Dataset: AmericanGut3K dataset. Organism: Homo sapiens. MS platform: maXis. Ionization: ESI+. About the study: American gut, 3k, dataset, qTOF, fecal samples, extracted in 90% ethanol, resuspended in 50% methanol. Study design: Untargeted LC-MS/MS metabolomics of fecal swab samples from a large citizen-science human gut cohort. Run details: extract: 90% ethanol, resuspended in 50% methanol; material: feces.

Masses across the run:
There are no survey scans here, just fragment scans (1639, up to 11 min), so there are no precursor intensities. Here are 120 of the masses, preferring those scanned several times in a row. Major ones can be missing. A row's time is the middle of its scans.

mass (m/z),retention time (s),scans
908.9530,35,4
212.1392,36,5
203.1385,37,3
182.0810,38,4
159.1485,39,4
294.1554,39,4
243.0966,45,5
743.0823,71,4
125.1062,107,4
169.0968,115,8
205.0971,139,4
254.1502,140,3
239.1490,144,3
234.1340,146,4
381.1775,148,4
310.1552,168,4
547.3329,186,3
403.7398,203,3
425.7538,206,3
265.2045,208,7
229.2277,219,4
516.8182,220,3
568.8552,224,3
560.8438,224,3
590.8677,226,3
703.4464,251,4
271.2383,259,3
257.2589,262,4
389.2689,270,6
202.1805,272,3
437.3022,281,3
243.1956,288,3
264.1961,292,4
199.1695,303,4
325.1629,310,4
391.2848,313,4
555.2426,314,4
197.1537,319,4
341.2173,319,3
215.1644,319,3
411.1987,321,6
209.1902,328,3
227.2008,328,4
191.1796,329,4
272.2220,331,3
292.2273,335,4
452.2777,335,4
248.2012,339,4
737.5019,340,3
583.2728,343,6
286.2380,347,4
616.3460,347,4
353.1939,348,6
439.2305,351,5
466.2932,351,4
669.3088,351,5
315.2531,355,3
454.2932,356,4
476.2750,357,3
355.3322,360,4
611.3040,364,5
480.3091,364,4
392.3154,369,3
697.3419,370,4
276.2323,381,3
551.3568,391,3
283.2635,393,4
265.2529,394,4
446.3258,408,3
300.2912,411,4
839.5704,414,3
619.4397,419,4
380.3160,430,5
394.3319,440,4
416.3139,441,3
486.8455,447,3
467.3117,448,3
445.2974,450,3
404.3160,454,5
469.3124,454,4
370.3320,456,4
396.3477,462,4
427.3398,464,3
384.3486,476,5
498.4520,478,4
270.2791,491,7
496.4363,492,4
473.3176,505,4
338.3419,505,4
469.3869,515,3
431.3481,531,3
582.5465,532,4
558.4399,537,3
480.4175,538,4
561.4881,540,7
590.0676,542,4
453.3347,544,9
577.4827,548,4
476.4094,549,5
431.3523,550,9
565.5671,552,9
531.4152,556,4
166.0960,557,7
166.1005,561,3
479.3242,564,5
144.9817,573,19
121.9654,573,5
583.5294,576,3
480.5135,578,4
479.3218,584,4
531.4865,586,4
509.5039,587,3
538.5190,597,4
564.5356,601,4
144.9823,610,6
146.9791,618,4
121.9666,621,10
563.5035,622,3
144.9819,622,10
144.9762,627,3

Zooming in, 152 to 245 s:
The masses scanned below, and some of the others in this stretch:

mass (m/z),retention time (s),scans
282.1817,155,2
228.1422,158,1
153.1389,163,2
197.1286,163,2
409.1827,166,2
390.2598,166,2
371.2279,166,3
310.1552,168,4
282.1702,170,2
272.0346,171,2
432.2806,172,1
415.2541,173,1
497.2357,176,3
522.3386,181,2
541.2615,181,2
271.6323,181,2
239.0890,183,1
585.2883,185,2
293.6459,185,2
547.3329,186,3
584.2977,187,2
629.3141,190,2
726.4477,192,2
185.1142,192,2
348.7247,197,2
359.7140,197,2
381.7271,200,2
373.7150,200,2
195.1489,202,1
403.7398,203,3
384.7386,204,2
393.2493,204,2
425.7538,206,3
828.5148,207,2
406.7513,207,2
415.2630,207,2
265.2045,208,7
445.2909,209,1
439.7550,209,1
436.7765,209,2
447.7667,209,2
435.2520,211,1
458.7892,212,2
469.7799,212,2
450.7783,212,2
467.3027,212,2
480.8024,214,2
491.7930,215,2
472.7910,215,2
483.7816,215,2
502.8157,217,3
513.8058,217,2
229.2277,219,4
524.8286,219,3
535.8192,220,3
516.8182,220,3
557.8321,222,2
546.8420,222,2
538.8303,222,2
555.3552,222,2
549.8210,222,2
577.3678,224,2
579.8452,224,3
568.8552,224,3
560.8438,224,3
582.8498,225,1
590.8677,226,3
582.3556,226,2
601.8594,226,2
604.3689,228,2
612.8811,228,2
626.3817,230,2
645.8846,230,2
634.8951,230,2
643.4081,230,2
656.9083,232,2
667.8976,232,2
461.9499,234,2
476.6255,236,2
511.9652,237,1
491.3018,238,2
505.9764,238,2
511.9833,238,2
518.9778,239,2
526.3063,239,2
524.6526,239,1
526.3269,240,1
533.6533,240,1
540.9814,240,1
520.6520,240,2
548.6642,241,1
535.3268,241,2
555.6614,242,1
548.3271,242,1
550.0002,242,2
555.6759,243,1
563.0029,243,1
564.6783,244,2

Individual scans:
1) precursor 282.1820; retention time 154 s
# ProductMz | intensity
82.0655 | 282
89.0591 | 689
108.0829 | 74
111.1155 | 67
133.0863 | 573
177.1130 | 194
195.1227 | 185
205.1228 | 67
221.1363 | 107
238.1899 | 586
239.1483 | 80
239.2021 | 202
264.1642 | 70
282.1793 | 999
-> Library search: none. No confident formula. Fragments with one fitting formula: 133.0863 C6H13O3+, 82.0655 C5H8N+. Often a marker: 133.0863 (polyethylene glycol unit); isomers are possible.

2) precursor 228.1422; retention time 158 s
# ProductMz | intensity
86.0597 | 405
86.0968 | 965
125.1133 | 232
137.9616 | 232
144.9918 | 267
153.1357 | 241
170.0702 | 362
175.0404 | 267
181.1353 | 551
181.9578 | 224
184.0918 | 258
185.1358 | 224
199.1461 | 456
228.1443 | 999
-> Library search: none. No confident formula. Mass differences fit HNCO to 185.1358. Fragments with one fitting formula: 86.0968 C5H12N+, 86.0597 C4H8NO+. Often a marker: 86.0968 (leucine or isoleucine immonium); isomers are possible.

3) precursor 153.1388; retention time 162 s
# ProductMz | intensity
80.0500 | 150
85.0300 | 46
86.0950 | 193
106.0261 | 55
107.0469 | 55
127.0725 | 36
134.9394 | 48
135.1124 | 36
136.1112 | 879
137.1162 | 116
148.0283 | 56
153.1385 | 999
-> The ion is C9H17N2+. May be an in-source fragment. (p = 0.97).
Annotated peaks: 153.1385 C9H17N2+ precursor | 136.1112 C9H14N+ loss of NH3 | 80.0500 C5H6N+ loss of C4H11N

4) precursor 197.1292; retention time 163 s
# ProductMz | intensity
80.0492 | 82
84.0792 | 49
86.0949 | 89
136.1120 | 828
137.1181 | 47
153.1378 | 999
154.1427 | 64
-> The ion is C10H17N2O2+. (p = 0.99).
Annotated peaks: 153.1378 C9H17N2+ loss of CO2 | 136.1120 C9H14N+ loss of CH3NO2 | 80.0492 C5H6N+ loss of C5H11NO2

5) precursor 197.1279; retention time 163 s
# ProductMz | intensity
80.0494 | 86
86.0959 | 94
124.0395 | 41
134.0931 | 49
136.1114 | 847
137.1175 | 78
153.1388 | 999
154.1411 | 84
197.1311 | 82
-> The ion is C10H17N2O2+. (p = 0.99).
Annotated peaks: 153.1388 C9H17N2+ loss of CO2 | 136.1114 C9H14N+ loss of CH3NO2 | 124.0395 C6H6NO2+ loss of C4H11N | 86.0959 C5H12N+ loss of C5H5NO2 | 80.0494 C5H6N+ loss of C5H11NO2

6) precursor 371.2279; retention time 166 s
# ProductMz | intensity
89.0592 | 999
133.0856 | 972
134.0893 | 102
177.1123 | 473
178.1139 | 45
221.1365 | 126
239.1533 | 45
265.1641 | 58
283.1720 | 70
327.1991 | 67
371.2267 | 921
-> Octaethylene glycol, OCCOCCOCCOCCOCCOCCOCCOCCO; C16H34O9, [M+H]+. No standard was run. (p = 0.90). Likely class: Organooxygen compounds.
Ranked candidates for C16H34O9 [M+H]+: 0.90 Octaethylene glycol, OCCOCCOCCOCCOCCOCCOCCOCCO | 0.10 something else
Annotated peaks: 371.2267 C16H35O9+ precursor | 265.1641 C12H25O6+ loss of C4H10O3 | 177.1123 C8H17O4+ loss of C8H18O5 | 133.0856 C6H13O3+ | 89.0592 C4H9O2+

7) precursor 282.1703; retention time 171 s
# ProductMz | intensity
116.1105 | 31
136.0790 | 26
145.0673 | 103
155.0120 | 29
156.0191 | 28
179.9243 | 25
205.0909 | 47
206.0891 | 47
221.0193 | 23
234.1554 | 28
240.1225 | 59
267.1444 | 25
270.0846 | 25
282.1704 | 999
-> Tentative composition C15H24NO4+.

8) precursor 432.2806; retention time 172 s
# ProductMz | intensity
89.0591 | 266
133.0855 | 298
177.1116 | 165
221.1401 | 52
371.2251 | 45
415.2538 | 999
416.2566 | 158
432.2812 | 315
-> Likely Nonaethylene glycol, OCCOCCOCCOCCOCCOCCOCCOCCOCCO (C18H38O10, [M+NH4]+). (p = 0.87). Likely class: Organooxygen compounds.
Ranked candidates for C18H38O10 [M+NH4]+: 0.87 Nonaethylene glycol, OCCOCCOCCOCCOCCOCCOCCOCCOCCO | 0.13 something else
Annotated peaks: 432.2812 C18H42NO10+ precursor | 415.2538 C18H39O10+ loss of NH3 | 177.1116 C8H17O4+ | 133.0855 C6H13O3+ | 89.0591 C4H9O2+

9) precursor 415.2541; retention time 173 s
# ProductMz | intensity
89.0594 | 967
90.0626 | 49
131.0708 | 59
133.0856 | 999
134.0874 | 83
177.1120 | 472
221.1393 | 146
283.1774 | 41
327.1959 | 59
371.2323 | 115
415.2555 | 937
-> Appears at about the same time as scan 8, and together they fit one molecule, C18H38O10, as [M+NH4]+ there and [M+H]+ here. So this ion is probably C18H39O10+.
Annotated peaks: 415.2555 C18H39O10+ precursor | 177.1120 C8H17O4+ | 133.0856 C6H13O3+ | 131.0708 C6H11O3+ | 89.0594 C4H9O2+

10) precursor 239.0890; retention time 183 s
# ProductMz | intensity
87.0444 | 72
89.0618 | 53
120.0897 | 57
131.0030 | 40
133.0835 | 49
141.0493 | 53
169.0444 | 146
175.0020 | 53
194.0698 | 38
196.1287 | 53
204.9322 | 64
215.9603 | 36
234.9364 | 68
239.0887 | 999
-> The ion is C10H16NaO5+. Another ion of the same compound would help confirm this.

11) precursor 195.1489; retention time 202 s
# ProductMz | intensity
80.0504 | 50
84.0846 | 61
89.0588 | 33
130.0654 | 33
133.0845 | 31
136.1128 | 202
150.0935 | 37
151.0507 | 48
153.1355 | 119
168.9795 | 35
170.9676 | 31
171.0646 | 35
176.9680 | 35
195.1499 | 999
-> Tentative composition C11H19N2O+. The call may need more than this one scan.

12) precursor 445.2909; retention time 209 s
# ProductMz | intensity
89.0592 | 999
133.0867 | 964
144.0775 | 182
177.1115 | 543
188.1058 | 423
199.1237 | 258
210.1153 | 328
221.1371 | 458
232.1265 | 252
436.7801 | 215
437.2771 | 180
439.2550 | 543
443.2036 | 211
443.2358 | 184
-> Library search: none. No confident formula. Fragments with one fitting formula: 89.0592 C4H9O2+. Often a marker: 89.0592 (polyethylene glycol unit); isomers are possible.

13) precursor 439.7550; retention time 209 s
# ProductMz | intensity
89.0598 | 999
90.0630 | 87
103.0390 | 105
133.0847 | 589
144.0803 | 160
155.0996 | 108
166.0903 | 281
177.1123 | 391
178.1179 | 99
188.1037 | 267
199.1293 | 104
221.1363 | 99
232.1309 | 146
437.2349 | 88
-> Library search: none. No confident formula. Fragments with one fitting formula: 144.0803 C10H10N+, 103.0390 C4H7O3+, 89.0598 C4H9O2+. Often a marker: 89.0598 (polyethylene glycol unit); isomers are possible.

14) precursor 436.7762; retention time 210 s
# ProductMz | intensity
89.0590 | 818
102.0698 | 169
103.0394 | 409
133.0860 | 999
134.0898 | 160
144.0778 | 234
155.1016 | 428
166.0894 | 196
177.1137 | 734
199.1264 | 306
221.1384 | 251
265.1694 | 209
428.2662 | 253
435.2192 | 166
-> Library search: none. No confident formula. Fragments with one fitting formula: 133.0860 C6H13O3+, 103.0394 C4H7O3+. Often a marker: 133.0860 (polyethylene glycol unit); isomers are possible.

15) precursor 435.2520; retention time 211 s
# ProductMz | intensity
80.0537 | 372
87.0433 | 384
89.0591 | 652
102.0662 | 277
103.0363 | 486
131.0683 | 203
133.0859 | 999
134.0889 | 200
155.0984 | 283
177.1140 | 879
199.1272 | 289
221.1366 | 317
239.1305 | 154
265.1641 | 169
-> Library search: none. No confident formula. Fragments with one fitting formula: 133.0859 C6H13O3+, 102.0662 C3H8N3O+. Often a marker: 133.0859 (polyethylene glycol unit); isomers are possible.

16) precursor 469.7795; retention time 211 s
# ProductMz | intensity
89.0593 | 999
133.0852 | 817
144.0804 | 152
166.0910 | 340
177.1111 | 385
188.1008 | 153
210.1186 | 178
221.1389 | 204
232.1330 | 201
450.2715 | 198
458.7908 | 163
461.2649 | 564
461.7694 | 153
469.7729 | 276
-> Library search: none. No confident formula. Fragments with one fitting formula: 144.0804 C10H10N+, 89.0593 C4H9O2+. Often a marker: 89.0593 (polyethylene glycol unit); isomers are possible.

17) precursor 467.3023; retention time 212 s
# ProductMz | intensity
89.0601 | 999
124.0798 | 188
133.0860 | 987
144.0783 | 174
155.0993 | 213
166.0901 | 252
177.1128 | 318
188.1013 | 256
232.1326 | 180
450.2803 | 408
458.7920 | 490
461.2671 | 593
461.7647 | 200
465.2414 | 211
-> Tentative composition C26H43O7+. A better scan would help confirm this. Some main peaks are unassigned, so the spectrum may be mixed.

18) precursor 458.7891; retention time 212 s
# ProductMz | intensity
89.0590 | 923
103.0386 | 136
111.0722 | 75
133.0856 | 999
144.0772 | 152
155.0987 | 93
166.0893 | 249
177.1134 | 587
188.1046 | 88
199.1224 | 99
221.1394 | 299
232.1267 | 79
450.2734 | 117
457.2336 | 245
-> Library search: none. No confident formula. Fragments with one fitting formula: 133.0856 C6H13O3+, 103.0386 C4H7O3+. Often a marker: 133.0856 (polyethylene glycol unit); isomers are possible.

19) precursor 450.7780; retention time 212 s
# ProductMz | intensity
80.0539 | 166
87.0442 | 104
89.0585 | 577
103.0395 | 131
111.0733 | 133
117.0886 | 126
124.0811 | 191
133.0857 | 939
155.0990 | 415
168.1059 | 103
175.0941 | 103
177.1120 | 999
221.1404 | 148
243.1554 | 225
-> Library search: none. No confident formula. Fragments with one fitting formula: 133.0857 C6H13O3+, 87.0442 C4H7O2+. Often a marker: 133.0857 (polyethylene glycol unit); isomers are possible.

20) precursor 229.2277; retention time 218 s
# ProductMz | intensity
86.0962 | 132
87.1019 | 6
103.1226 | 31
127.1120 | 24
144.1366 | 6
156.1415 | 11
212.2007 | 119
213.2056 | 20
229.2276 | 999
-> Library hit: CCCCCCCC(=O)NCCCCCN; C13H28N2O; [M+H]+.
Annotated peaks: 229.2276 C13H29N2O+ precursor | 212.2007 C13H26NO+ loss of NH3 | 127.1120 C8H15O+ loss of C5H14N2 | 103.1226 C5H15N2+ loss of C8H14O | 86.0962 C5H12N+ loss of C8H17NO

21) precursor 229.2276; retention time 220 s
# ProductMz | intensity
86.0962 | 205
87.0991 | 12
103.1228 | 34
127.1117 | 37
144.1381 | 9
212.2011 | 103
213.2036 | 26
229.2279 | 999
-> [M+H]+ of C13H28N2O; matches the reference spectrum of CCCCCCCC(=O)NCCCCCN.
Annotated peaks: 229.2279 C13H29N2O+ precursor | 212.2011 C13H26NO+ loss of NH3 | 144.1381 C8H18NO+ loss of C5H11N | 127.1117 C8H15O+ loss of C5H14N2 | 103.1228 C5H15N2+ loss of C8H14O | 86.0962 C5H12N+ loss of C8H17NO

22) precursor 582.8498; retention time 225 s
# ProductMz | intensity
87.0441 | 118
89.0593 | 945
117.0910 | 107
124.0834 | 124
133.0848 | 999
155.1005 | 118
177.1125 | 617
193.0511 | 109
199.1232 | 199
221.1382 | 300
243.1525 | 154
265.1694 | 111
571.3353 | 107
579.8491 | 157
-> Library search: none. No confident formula. Fragments with one fitting formula: 117.0910 C6H13O2+, 89.0593 C4H9O2+, 87.0441 C4H7O2+. Often a marker: 89.0593 (polyethylene glycol unit); isomers are possible.

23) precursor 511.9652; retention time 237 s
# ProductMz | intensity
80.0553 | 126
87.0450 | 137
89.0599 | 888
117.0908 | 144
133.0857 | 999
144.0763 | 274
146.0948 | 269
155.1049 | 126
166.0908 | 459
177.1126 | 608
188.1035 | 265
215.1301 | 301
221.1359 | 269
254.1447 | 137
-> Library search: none. No confident formula. Fragments with one fitting formula: 144.0763 C5H10N3O2+, 133.0857 C6H13O3+, 117.0908 C6H13O2+, 89.0599 C4H9O2+. Often a marker: 133.0857 (polyethylene glycol unit), 89.0599 (polyethylene glycol unit); isomers are possible.

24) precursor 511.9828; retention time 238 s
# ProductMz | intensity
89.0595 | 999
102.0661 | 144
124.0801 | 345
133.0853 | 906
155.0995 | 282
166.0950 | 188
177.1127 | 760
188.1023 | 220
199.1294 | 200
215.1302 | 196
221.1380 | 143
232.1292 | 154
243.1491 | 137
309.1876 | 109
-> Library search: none. No confident formula. Fragments with one fitting formula: 102.0661 C3H8N3O+, 89.0595 C4H9O2+. Often a marker: 89.0595 (polyethylene glycol unit); isomers are possible.

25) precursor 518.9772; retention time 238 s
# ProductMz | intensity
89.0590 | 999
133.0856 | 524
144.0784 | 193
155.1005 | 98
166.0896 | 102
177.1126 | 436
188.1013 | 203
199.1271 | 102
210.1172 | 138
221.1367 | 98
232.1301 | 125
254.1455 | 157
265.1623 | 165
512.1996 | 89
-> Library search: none. No confident formula. Fragments with one fitting formula: 133.0856 C6H13O3+. Often a marker: 133.0856 (polyethylene glycol unit); isomers are possible.

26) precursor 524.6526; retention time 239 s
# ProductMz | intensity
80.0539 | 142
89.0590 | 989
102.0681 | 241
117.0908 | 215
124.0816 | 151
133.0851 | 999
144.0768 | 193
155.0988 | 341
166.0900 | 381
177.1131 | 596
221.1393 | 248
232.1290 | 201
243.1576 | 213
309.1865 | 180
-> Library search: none. No confident formula. Fragments with one fitting formula: 144.0768 C5H10N3O2+, 117.0908 C6H13O2+.

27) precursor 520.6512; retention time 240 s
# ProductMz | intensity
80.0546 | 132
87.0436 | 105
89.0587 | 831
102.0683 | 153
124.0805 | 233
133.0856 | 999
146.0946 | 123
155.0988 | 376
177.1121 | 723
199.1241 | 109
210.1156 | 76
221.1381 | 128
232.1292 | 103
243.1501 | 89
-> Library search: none. No confident formula. Fragments with one fitting formula: 133.0856 C6H13O3+, 87.0436 C4H7O2+. Often a marker: 133.0856 (polyethylene glycol unit); isomers are possible.

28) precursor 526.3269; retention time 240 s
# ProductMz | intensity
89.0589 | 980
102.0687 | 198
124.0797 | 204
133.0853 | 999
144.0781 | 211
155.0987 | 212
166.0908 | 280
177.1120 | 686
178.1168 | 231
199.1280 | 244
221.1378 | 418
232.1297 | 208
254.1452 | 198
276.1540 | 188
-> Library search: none. No confident formula. Fragments with one fitting formula: 133.0853 C6H13O3+. Often a marker: 133.0853 (polyethylene glycol unit); isomers are possible.

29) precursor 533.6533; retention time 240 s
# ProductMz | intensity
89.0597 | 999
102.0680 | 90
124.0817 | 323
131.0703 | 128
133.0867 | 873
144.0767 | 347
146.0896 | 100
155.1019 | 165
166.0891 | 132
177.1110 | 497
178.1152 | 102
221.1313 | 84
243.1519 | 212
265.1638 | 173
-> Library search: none. No confident formula. Fragments with one fitting formula: 144.0767 C5H10N3O2+, 131.0703 C6H11O3+, 89.0597 C4H9O2+. Often a marker: 89.0597 (polyethylene glycol unit); isomers are possible.

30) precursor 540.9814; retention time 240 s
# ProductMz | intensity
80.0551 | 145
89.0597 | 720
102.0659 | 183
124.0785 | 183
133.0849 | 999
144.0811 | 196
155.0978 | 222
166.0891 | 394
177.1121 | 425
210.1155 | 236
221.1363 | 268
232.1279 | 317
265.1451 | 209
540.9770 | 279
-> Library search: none. No confident formula. Fragments with one fitting formula: 144.0811 C10H10N+, 102.0659 C3H8N3O+, 89.0597 C4H9O2+. Often a marker: 89.0597 (polyethylene glycol unit); isomers are possible.

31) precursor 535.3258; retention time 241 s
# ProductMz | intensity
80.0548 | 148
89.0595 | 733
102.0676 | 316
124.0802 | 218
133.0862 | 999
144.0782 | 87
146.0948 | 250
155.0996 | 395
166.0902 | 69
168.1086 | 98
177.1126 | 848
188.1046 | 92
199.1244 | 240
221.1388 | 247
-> Tentative composition C30H47O8+. A better scan would help confirm this. (p = 0.82)

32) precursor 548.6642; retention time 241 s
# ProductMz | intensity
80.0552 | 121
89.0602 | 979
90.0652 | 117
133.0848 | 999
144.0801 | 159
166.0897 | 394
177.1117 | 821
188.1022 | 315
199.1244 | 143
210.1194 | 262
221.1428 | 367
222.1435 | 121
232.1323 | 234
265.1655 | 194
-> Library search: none. No confident formula. Fragments with one fitting formula: 144.0801 C10H10N+, 89.0602 C4H9O2+. Often a marker: 89.0602 (polyethylene glycol unit); isomers are possible.

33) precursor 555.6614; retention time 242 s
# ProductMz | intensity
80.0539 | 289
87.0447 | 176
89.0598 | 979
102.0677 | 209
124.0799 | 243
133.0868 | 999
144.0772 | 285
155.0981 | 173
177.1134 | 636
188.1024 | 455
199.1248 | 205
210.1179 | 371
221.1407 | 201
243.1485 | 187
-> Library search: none. No confident formula. Fragments with one fitting formula: 89.0598 C4H9O2+. Often a marker: 89.0598 (polyethylene glycol unit); isomers are possible.

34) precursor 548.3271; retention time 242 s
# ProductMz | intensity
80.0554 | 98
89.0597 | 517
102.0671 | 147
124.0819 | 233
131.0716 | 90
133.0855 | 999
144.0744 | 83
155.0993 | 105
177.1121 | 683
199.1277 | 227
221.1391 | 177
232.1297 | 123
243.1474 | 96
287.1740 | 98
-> Tentatively O=C(O)CCOCCOCCOCCOCCOCCOCCOCCOCCOCCOCCO (C23H46O13, [M+NH4]+). A better scan would help confirm this. (p = 0.55).
Ranked candidates for C23H46O13 [M+NH4]+: 0.55 O=C(O)CCOCCOCCOCCOCCOCCOCCOCCOCCOCCOCCO | 0.45 something else
Annotated peaks: 221.1391 C10H21O5+ | 177.1121 C8H17O4+ | 133.0855 C6H13O3+ | 89.0597 C4H9O2+

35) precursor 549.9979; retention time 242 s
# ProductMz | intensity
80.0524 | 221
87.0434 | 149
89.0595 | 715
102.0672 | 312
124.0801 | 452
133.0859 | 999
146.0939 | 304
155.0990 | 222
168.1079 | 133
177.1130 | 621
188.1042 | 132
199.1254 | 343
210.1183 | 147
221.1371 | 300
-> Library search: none. No confident formula. Fragments with one fitting formula: 133.0859 C6H13O3+, 89.0595 C4H9O2+, 87.0434 C4H7O2+. Often a marker: 133.0859 (polyethylene glycol unit), 89.0595 (polyethylene glycol unit); isomers are possible.

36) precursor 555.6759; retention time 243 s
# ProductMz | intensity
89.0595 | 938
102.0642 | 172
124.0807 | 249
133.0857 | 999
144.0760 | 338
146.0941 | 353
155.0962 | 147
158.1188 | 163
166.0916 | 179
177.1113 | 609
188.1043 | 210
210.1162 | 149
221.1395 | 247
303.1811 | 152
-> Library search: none. No confident formula. Fragments with one fitting formula: 133.0857 C6H13O3+, 89.0595 C4H9O2+. Often a marker: 133.0857 (polyethylene glycol unit), 89.0595 (polyethylene glycol unit); isomers are possible.

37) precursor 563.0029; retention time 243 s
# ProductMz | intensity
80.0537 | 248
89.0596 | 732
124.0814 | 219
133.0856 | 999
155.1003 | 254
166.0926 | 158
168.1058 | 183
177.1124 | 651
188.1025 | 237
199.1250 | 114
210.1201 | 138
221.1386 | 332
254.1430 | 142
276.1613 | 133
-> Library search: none. No confident formula. Fragments with one fitting formula: 133.0856 C6H13O3+, 89.0596 C4H9O2+. Often a marker: 133.0856 (polyethylene glycol unit), 89.0596 (polyethylene glycol unit); isomers are possible.

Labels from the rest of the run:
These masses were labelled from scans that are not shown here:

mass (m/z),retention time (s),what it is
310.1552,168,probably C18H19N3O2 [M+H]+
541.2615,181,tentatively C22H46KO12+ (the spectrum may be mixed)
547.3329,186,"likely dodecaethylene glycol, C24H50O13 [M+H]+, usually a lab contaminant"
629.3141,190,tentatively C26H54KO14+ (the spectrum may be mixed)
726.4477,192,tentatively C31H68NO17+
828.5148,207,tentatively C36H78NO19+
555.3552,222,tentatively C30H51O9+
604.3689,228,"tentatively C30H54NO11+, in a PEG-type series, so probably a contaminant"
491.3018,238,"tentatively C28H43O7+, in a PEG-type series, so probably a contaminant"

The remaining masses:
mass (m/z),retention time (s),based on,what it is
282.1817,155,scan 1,unknown
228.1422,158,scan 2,unknown
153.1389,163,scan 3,probably C9H17N2+
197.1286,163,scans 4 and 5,C10H17N2O2+
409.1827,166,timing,"probably [M+K]+ of the molecule that gives 371.2279 (Octaethylene glycol), usually a lab contaminant"
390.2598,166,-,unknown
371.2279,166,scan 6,"Octaethylene glycol, C16H34O9 [M+H]+, usually a lab contaminant"
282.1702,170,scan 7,tentatively C15H24NO4+
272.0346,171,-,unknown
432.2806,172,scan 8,"likely Nonaethylene glycol, C18H38O10 [M+NH4]+, usually a lab contaminant"
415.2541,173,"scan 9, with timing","probably [M+H]+ of the molecule that gives 432.2806 (likely Nonaethylene glycol), usually a lab contaminant"
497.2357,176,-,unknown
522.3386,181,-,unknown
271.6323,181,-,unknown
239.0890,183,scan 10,probably C10H16NaO5+
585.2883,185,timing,"probably [M+K]+ of the molecule that gives 547.3329 (likely dodecaethylene glycol), usually a lab contaminant"
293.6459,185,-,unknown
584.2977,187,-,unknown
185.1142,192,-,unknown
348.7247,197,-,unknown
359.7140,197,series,"probably an ethoxylated polymer, in a series 44.026 Da apart in neutral mass"
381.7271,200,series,"probably an ethoxylated polymer, in a series 44.026 Da apart in neutral mass"
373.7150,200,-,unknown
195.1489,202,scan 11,tentatively C11H19N2O+
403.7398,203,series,"probably an ethoxylated polymer, in a series 44.026 Da apart in neutral mass"
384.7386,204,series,"probably an ethoxylated polymer, in a series 44.026 Da apart in neutral mass"
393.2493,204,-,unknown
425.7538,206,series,"probably an ethoxylated polymer, in a series 44.026 Da apart in neutral mass"
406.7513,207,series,"probably an ethoxylated polymer, in a series 44.026 Da apart in neutral mass"
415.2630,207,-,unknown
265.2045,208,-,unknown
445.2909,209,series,"probably an ethoxylated polymer, in a series 44.026 Da apart in neutral mass"
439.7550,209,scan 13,unknown
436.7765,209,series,"probably an ethoxylated polymer, in a series 44.026 Da apart in neutral mass"
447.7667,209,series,"probably an ethoxylated polymer, in a series 44.026 Da apart in neutral mass"
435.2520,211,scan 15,unknown
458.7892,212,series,"probably an ethoxylated polymer, in a series 44.026 Da apart in neutral mass"
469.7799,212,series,"probably an ethoxylated polymer, in a series 44.026 Da apart in neutral mass"
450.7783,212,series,"probably an ethoxylated polymer, in a series 44.026 Da apart in neutral mass"
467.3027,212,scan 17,"tentatively C26H43O7+ (the spectrum may be mixed), in a PEG-type series, so probably a contaminant"
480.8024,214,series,"probably an ethoxylated polymer, in a series 44.026 Da apart in neutral mass"
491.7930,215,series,"probably an ethoxylated polymer, in a series 44.026 Da apart in neutral mass"
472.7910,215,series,"probably an ethoxylated polymer, in a series 44.026 Da apart in neutral mass"
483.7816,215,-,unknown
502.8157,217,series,"probably an ethoxylated polymer, in a series 44.026 Da apart in neutral mass"
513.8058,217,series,"probably an ethoxylated polymer, in a series 44.026 Da apart in neutral mass"
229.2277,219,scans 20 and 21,"putatively CCCCCCCC(=O)NCCCCCN, C13H28N2O [M+H]+"
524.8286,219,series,"probably an ethoxylated polymer, in a series 44.026 Da apart in neutral mass"
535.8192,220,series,"probably an ethoxylated polymer, in a series 44.026 Da apart in neutral mass"
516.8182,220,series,"probably an ethoxylated polymer, in a series 44.026 Da apart in neutral mass"
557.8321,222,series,"probably an ethoxylated polymer, in a series 44.026 Da apart in neutral mass"
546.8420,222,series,"probably an ethoxylated polymer, in a series 44.026 Da apart in neutral mass"
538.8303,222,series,"probably an ethoxylated polymer, in a series 44.026 Da apart in neutral mass"
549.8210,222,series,"probably an ethoxylated polymer, in a series 44.026 Da apart in neutral mass"
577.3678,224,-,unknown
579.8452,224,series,"probably an ethoxylated polymer, in a series 44.026 Da apart in neutral mass"
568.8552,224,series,"probably an ethoxylated polymer, in a series 44.026 Da apart in neutral mass"
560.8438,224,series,"probably an ethoxylated polymer, in a series 44.026 Da apart in neutral mass"
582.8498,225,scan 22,unknown
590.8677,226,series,"probably an ethoxylated polymer, in a series 44.026 Da apart in neutral mass"
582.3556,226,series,"probably an ethoxylated polymer, in a series 44.026 Da apart in neutral mass"
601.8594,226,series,"probably an ethoxylated polymer, in a series 44.026 Da apart in neutral mass"
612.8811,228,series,"probably an ethoxylated polymer, in a series 44.026 Da apart in neutral mass"
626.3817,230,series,"probably an ethoxylated polymer, in a series 44.026 Da apart in neutral mass"
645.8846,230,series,"probably an ethoxylated polymer, in a series 44.026 Da apart in neutral mass"
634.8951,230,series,"probably an ethoxylated polymer, in a series 44.026 Da apart in neutral mass"
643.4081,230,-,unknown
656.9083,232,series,"probably an ethoxylated polymer, in a series 44.026 Da apart in neutral mass"
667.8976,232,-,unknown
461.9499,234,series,"probably an ethoxylated polymer, in a series 44.026 Da apart in neutral mass"
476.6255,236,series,"probably an ethoxylated polymer, in a series 44.026 Da apart in neutral mass"
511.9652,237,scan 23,unknown
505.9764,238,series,"probably an ethoxylated polymer, in a series 44.026 Da apart in neutral mass"
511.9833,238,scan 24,unknown
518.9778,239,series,"probably an ethoxylated polymer, in a series 44.026 Da apart in neutral mass"
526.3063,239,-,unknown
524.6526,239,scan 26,unknown
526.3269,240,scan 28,unknown
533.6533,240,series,"probably an ethoxylated polymer, in a series 44.026 Da apart in neutral mass"
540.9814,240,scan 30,unknown
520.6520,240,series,"probably an ethoxylated polymer, in a series 44.026 Da apart in neutral mass"
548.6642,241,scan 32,unknown
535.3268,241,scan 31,"tentatively C30H47O8+, in a PEG-type series, so probably a contaminant"
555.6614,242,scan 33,unknown
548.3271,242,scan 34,"tentatively O=C(O)CCOCCOCCOCCOCCOCCOCCOCCOCCOCCOCCO, C23H46O13 [M+NH4]+, usually a lab contaminant"
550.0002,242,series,"probably an ethoxylated polymer, in a series 44.026 Da apart in neutral mass"
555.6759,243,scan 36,unknown
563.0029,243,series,"probably an ethoxylated polymer, in a series 44.026 Da apart in neutral mass"
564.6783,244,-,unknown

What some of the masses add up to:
- At 166 s, 2 masses probably come from one molecule, Octaethylene glycol (C16H34O9), usually a lab contaminant: 371.2279 [M+H]+ and 409.1827 [M+K]+.
- At 172 s, 2 masses probably come from one molecule, likely Nonaethylene glycol (C18H38O10), usually a lab contaminant: 432.2806 [M+NH4]+ and 415.2541 [M+H]+.
- At 186 s, 2 masses probably come from one molecule, likely dodecaethylene glycol (C24H50O13), usually a lab contaminant: 547.3329 [M+H]+ and 585.2883 [M+K]+.